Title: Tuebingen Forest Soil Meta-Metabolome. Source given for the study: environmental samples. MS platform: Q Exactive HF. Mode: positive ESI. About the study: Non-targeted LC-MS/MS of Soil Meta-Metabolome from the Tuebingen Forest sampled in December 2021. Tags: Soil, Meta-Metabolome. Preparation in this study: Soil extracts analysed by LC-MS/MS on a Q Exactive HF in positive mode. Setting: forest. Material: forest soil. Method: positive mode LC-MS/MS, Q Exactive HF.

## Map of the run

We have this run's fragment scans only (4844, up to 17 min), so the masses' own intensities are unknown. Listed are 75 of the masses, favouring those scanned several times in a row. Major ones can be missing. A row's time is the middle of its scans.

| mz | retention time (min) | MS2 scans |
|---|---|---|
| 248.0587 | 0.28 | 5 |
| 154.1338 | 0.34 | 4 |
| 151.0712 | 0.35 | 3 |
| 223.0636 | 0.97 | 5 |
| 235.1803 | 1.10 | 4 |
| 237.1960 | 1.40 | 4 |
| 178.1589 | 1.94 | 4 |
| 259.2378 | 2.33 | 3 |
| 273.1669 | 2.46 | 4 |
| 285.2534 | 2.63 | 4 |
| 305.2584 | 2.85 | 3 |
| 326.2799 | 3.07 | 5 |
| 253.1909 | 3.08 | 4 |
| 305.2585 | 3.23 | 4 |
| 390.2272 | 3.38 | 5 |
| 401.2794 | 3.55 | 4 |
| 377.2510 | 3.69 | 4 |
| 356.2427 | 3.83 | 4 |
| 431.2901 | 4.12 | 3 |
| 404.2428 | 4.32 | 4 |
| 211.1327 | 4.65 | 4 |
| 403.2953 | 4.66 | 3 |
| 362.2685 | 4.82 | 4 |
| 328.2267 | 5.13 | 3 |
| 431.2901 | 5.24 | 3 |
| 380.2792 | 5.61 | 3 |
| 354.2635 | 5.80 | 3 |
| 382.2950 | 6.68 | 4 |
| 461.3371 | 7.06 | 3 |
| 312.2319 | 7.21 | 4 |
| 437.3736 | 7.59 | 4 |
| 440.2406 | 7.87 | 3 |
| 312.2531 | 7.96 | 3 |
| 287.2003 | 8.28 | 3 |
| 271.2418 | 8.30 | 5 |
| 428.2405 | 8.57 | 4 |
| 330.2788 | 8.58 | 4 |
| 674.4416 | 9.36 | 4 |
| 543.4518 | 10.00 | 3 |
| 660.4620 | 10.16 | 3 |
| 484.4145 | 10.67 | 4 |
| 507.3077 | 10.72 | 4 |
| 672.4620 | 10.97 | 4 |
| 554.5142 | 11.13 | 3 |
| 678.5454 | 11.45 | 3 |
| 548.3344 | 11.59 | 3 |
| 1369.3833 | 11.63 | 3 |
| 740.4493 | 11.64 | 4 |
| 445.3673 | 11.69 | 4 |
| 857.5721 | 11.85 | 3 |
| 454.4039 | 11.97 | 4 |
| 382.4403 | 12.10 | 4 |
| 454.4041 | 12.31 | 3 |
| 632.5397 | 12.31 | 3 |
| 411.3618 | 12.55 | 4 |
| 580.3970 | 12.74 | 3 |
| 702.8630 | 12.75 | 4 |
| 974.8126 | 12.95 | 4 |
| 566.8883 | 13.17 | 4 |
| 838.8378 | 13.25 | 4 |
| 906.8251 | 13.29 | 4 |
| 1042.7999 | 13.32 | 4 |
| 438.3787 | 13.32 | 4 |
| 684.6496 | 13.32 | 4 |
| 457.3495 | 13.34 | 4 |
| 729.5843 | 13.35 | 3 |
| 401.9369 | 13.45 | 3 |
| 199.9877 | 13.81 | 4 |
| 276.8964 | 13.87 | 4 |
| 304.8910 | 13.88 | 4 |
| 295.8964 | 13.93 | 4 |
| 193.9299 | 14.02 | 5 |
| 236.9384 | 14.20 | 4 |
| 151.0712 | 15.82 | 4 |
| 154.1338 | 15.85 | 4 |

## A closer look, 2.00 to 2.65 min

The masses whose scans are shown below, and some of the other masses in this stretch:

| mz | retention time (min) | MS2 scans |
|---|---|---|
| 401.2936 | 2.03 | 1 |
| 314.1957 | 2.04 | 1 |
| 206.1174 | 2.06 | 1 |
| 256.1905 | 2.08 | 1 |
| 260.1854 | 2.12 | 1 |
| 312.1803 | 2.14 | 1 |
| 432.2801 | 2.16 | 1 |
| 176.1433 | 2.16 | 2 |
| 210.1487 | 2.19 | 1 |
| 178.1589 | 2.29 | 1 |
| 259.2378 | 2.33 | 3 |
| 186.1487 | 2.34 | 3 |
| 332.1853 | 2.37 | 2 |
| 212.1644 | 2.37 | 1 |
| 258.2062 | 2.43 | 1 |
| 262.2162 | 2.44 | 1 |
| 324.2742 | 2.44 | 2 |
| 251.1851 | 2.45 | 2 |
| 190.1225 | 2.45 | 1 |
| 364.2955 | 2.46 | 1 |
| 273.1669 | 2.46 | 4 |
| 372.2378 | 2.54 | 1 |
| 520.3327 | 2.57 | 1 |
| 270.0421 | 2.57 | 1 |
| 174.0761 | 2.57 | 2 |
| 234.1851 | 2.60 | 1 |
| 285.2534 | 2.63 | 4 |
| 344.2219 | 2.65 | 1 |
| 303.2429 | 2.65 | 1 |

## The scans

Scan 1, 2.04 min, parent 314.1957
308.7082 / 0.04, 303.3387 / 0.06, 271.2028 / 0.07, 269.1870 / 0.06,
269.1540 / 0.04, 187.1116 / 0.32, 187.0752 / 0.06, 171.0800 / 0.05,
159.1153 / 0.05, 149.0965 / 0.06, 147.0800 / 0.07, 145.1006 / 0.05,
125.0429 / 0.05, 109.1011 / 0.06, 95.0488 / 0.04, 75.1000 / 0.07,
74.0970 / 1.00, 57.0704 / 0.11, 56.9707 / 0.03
Ion formula probably C16H28NO5+. Estimated probability 0.79.
Peaks: 57.0704 C4H9+ | 95.0488 C6H7O+ | 109.1011 C8H13+ | 147.0800 C10H11O+ | 149.0965 C10H13O+ | 171.0800 C12H11O+ | 187.1116 C13H15O+

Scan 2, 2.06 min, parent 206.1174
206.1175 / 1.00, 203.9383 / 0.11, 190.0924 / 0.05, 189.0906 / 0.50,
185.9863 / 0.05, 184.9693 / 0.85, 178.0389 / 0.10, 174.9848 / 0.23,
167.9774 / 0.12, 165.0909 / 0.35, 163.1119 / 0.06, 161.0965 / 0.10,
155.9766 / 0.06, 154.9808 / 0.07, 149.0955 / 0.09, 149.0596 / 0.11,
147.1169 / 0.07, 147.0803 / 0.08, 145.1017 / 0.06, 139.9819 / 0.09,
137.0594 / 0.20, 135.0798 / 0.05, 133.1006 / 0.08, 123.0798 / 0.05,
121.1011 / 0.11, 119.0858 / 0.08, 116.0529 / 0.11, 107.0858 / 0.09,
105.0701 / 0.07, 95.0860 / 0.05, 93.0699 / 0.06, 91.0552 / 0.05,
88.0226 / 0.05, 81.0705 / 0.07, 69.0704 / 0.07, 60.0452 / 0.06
Ion formula C12H16NO2+; adduct and structure open.

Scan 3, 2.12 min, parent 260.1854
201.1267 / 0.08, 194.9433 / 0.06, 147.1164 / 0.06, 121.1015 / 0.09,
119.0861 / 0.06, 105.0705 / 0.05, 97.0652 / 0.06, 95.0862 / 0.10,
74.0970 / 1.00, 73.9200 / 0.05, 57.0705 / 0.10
Ion formula C13H26NO4+; adduct and structure open. Estimated probability 0.97.
Peaks: 57.0705 C4H9+ | 74.0970 C4H12N+ | 95.0862 C7H11+ | 97.0652 C6H9O+ | 105.0705 C8H9+ | 119.0861 C9H11+

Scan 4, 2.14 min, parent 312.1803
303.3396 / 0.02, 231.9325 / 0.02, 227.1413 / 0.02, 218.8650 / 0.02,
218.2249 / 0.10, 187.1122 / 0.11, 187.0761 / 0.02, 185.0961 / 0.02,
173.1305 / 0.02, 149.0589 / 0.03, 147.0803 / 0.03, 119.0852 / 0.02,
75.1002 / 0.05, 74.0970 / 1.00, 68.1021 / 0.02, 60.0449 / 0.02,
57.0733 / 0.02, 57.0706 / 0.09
Ion formula probably C16H26NO5+. Estimated probability 0.80.
Peaks: 57.0706 C4H9+ | 74.0970 C4H12N+ | 187.1122 C13H15O+

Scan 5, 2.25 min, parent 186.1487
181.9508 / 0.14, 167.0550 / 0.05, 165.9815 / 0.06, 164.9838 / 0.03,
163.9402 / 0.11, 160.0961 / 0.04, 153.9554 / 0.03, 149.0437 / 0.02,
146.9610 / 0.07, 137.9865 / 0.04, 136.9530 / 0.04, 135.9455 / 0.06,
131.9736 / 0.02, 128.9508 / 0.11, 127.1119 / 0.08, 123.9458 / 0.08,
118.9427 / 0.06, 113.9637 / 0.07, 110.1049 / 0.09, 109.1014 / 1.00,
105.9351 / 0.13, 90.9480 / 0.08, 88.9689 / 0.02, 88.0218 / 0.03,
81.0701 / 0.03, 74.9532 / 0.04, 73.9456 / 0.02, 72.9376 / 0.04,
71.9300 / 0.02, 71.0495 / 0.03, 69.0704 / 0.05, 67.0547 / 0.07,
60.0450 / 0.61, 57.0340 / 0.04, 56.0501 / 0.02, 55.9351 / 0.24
C10H20NO2+; most likely C10H19NO2 as [M+H]+. No structure assigned. Estimated probability 0.85.
Peaks: 60.0450 C2H6NO+ | 67.0547 C5H7+ | 69.0704 C5H9+ | 109.1014 C8H13+ | 127.1119 C8H15O+

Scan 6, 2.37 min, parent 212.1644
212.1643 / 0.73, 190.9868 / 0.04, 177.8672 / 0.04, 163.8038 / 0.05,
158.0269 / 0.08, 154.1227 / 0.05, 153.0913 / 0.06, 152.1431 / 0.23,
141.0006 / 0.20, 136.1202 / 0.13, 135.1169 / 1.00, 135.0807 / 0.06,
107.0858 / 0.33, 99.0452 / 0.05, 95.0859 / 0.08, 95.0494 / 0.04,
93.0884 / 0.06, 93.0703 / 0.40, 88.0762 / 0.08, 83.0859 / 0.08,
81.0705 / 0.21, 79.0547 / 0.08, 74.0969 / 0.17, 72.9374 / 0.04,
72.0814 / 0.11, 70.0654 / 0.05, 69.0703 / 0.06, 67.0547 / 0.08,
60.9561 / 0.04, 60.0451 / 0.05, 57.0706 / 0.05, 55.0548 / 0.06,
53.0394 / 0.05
Ion formula C12H22NO2+; adduct and structure open. Estimated probability 1.00.
Peaks: 53.0394 C4H5+ | 55.0548 C4H7+ | 57.0706 C4H9+ | 60.0451 C2H6NO+ | 67.0547 C5H7+ | 69.0703 C5H9+ | 70.0654 C4H8N+ | 72.0814 C4H10N+ | 74.0969 C4H12N+ | 79.0547 C6H7+ | 81.0705 C6H9+ | 83.0859 C6H11+ | 88.0762 C4H10NO+ | 93.0703 C7H9+ | 95.0494 C6H7O+ | 95.0859 C7H11+ | 107.0858 C8H11+ | 135.0807 C9H11O+ | 152.1431 C10H18N+ | 153.0913 C9H13O2+ | 154.1227 C9H16NO+ | 212.1643 C12H22NO2+ (precursor)

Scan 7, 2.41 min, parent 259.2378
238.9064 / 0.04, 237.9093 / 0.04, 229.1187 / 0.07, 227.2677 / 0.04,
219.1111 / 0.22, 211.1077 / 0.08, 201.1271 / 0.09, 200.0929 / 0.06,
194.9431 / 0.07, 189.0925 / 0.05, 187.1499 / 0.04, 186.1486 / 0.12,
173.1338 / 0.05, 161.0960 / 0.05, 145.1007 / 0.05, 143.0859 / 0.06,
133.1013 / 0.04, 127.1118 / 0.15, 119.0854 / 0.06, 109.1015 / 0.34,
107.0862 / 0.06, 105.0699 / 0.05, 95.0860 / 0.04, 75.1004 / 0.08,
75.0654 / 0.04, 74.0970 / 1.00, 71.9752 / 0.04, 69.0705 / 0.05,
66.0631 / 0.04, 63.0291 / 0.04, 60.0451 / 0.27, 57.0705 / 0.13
Ion formula probably C14H31N2O2+. The call may need more than this one scan. Estimated probability 0.65.
Peaks: 57.0705 C4H9+ | 60.0451 C2H6NO+ | 69.0705 C5H9+ | 74.0970 C4H12N+ | 105.0699 C8H9+ | 107.0862 C8H11+ | 109.1015 C8H13+ | 119.0854 C9H11+ | 127.1118 C8H15O+ | 186.1486 C10H20NO2+

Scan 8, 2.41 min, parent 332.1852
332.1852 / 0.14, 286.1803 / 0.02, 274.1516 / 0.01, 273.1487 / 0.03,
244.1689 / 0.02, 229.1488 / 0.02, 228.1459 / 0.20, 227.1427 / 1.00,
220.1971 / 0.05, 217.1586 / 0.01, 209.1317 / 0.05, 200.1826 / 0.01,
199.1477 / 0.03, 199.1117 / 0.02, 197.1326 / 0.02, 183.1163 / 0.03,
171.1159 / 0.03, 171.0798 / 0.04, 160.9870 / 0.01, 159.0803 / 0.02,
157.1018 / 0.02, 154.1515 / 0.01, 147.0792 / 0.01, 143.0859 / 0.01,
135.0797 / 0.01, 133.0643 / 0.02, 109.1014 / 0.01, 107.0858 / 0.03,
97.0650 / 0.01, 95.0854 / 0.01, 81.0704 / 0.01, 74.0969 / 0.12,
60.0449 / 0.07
Ion formula C19H26NO4+; adduct and structure open. Estimated probability 0.98.
Peaks: 60.0449 C2H6NO+ | 74.0969 C4H12N+ | 209.1317 C16H17+ | 227.1427 C16H19O+ | 332.1852 C19H26NO4+ (precursor)

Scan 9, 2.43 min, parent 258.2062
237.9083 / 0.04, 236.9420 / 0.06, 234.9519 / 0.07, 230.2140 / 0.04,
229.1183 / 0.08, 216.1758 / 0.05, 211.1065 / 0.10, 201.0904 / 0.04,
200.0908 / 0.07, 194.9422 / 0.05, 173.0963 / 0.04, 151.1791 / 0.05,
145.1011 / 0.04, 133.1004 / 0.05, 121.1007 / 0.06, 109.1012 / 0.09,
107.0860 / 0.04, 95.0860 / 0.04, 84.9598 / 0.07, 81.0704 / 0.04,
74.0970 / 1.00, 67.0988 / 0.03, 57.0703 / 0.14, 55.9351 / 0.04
Ion formula C14H28NO3+; adduct and structure open. Estimated probability 0.91.
Peaks: 57.0703 C4H9+ | 74.0970 C4H12N+ | 81.0704 C6H9+ | 95.0860 C7H11+ | 107.0860 C8H11+ | 109.1012 C8H13+

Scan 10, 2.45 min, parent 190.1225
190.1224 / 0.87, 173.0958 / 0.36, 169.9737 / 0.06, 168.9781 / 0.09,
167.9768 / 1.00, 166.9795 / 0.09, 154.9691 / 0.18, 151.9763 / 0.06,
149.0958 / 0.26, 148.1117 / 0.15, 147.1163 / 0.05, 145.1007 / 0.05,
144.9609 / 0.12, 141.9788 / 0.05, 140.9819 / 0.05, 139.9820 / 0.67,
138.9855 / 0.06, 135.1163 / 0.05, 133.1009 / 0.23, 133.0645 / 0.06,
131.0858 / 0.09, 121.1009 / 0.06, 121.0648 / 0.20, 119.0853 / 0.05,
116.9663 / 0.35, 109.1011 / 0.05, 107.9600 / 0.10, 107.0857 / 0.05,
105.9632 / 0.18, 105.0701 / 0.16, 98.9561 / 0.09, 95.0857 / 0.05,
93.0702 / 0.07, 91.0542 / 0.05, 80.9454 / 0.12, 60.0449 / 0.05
Ion formula probably C12H16NO+. Much of the strong signal is not assigned to this ion.

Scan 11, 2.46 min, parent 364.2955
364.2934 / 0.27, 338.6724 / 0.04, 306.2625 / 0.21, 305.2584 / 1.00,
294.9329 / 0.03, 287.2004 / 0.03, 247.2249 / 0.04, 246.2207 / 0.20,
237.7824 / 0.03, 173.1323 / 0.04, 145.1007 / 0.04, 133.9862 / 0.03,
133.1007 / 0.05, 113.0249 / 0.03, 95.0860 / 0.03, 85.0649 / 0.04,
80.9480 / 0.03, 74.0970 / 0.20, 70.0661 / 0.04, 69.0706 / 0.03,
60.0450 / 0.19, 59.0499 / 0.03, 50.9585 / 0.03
Ion formula probably C21H38N3O2+. This ion alone may not settle the call. Estimated probability 0.64.
Peaks: 60.0450 C2H6NO+ | 74.0970 C4H12N+ | 305.2584 C19H33N2O+ | 364.2934 C21H38N3O2+ (precursor)

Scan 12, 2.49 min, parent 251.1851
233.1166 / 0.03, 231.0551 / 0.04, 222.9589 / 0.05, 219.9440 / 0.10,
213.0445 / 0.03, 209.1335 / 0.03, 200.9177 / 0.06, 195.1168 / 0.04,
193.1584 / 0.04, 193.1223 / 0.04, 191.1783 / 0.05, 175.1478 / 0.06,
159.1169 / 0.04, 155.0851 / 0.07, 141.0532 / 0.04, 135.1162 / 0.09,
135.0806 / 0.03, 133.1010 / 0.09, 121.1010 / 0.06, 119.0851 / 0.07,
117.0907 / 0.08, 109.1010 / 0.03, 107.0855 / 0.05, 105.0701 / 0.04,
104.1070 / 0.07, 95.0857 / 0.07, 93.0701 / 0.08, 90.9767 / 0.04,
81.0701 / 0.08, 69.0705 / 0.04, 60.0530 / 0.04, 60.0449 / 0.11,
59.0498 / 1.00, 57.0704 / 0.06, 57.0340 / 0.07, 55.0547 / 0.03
C12H27O5+; most likely C12H26O5 as [M+H]+. No structure assigned. Estimated probability 0.90.
Peaks: 57.0340 C3H5O+ | 57.0704 C4H9+ | 59.0498 C3H7O+ | 69.0705 C5H9+ | 81.0701 C6H9+ | 93.0701 C7H9+ | 95.0857 C7H11+ | 105.0701 C8H9+ | 107.0855 C8H11+ | 117.0907 C6H13O2+ | 119.0851 C9H11+
Candidates for C12H26O5 [M+H]+, with the chance of each: Tetrapropylene glycol, CC(O)COC(C)COC(C)COC(C)CO: 0.38 | CC(O)COC(C)COCC(C)OCC(C)O: 0.04 | 3-[3-[3-(3-hydroxypropoxy)propoxy]propoxy]propan-1-ol, OCCCOCCCOCCCOCCCO: 0.03 | other: 0.55

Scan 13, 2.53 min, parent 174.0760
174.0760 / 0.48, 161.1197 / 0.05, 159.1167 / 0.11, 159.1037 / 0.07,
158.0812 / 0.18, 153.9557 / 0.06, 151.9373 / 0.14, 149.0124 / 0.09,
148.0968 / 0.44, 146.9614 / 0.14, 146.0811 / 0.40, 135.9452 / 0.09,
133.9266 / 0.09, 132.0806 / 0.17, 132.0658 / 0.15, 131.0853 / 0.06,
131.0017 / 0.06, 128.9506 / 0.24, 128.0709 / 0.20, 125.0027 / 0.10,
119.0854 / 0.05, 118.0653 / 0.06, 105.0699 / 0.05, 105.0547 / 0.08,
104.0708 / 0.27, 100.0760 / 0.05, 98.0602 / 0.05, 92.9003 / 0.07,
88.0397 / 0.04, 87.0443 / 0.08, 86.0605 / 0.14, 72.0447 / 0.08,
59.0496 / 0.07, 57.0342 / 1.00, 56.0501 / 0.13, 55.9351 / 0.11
Ion formula C7H12NO4+; adduct and structure open. Estimated probability 0.98.
Peaks: 56.0501 C3H6N+ | 57.0342 C3H5O+ | 59.0496 C3H7O+ | 72.0447 C3H6NO+ | 86.0605 C4H8NO+ | 87.0443 C4H7O2+ | 88.0397 C3H6NO2+ | 98.0602 C5H8NO+ | 100.0760 C5H10NO+ | 104.0708 C4H10NO2+ | 105.0547 C4H9O3+ | 128.0709 C6H10NO2+ | 132.0658 C5H10NO3+ | 146.0811 C6H12NO3+ | 174.0760 C7H12NO4+ (precursor)

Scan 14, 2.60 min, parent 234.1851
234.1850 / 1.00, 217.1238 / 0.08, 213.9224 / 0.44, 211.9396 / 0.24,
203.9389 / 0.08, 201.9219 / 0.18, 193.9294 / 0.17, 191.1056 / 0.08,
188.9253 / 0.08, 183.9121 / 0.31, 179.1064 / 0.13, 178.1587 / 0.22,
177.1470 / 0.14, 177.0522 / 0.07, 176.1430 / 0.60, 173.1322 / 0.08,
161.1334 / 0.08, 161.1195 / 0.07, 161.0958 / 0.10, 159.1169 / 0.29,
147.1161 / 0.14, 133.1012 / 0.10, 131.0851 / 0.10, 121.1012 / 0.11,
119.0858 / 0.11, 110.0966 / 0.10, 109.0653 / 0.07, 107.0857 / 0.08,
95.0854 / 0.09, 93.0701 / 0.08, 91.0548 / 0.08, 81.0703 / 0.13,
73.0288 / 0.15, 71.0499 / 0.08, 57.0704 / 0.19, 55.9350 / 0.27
Ion formula probably C15H24NO+. Estimated probability 0.80.
Peaks: 57.0704 C4H9+ | 71.0499 C4H7O+ | 81.0703 C6H9+ | 91.0548 C7H7+ | 93.0701 C7H9+ | 95.0854 C7H11+ | 107.0857 C8H11+ | 109.0653 C7H9O+ | 110.0966 C7H12N+ | 119.0858 C9H11+ | 161.0958 C11H13O+ | 161.1334 C12H17+ | 176.1430 C12H18N+ | 178.1587 C12H20N+ | 234.1850 C15H24NO+ (precursor)

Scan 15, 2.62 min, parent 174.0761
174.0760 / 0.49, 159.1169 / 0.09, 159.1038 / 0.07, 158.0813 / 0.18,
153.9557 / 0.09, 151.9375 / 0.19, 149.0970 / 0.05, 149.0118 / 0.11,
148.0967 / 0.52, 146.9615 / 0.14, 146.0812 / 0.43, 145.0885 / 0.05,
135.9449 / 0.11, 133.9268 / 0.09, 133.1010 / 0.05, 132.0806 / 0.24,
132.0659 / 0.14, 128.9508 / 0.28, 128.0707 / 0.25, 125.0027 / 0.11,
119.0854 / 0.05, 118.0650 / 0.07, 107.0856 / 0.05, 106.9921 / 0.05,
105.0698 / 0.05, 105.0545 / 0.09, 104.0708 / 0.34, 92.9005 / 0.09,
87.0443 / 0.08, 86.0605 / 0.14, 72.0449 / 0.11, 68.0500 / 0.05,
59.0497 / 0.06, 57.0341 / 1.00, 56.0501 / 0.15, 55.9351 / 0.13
Ion formula C7H12NO4+; adduct and structure open. Estimated probability 0.98.
Peaks: 56.0501 C3H6N+ | 57.0341 C3H5O+ | 59.0497 C3H7O+ | 68.0500 C4H6N+ | 72.0449 C3H6NO+ | 86.0605 C4H8NO+ | 87.0443 C4H7O2+ | 104.0708 C4H10NO2+ | 105.0545 C4H9O3+ | 128.0707 C6H10NO2+ | 132.0659 C5H10NO3+ | 146.0812 C6H12NO3+ | 174.0760 C7H12NO4+ (precursor)

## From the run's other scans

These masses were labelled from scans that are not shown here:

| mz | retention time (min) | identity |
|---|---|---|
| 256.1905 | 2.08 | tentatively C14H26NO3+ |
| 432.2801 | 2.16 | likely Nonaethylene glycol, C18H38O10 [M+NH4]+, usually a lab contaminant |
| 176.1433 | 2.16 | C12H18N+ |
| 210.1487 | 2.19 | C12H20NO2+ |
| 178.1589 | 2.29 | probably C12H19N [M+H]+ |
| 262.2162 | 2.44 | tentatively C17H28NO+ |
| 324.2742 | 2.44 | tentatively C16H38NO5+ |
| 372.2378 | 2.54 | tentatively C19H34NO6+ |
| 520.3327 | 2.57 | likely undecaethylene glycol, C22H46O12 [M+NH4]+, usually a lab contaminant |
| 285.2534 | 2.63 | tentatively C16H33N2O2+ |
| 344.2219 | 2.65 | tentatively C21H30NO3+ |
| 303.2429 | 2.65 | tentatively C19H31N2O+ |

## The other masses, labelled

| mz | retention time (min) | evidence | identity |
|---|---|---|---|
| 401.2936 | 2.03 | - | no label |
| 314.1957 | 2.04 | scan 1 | tentatively C16H28NO5+ |
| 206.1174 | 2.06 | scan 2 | probably C12H16NO2+ |
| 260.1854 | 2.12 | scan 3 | C13H26NO4+ |
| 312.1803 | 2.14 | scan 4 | tentatively C16H26NO5+ |
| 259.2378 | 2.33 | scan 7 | tentatively C14H31N2O2+ |
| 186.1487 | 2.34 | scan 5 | probably C10H19NO2 [M+H]+ |
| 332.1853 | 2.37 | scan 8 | C19H26NO4+ |
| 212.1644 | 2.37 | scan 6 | C12H22NO2+ |
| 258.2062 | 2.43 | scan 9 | C14H28NO3+ |
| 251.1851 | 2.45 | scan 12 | probably C12H26O5 [M+H]+ |
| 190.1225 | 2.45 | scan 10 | tentatively C12H16NO+ (the spectrum may be mixed) |
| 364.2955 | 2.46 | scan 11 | tentatively C21H38N3O2+ |
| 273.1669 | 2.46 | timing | probably [M+Na]+ of the molecule that gives 251.1851 (C12H26O5) |
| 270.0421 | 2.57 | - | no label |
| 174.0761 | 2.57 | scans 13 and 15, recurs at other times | C7H12NO4+ (perhaps background, or a peak's tail) |
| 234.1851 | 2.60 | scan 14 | tentatively C15H24NO+ |

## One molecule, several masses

- At 2.45 min, 2 masses probably come from one molecule, C12H26O5: 251.1851 [M+H]+ and 273.1669 [M+Na]+.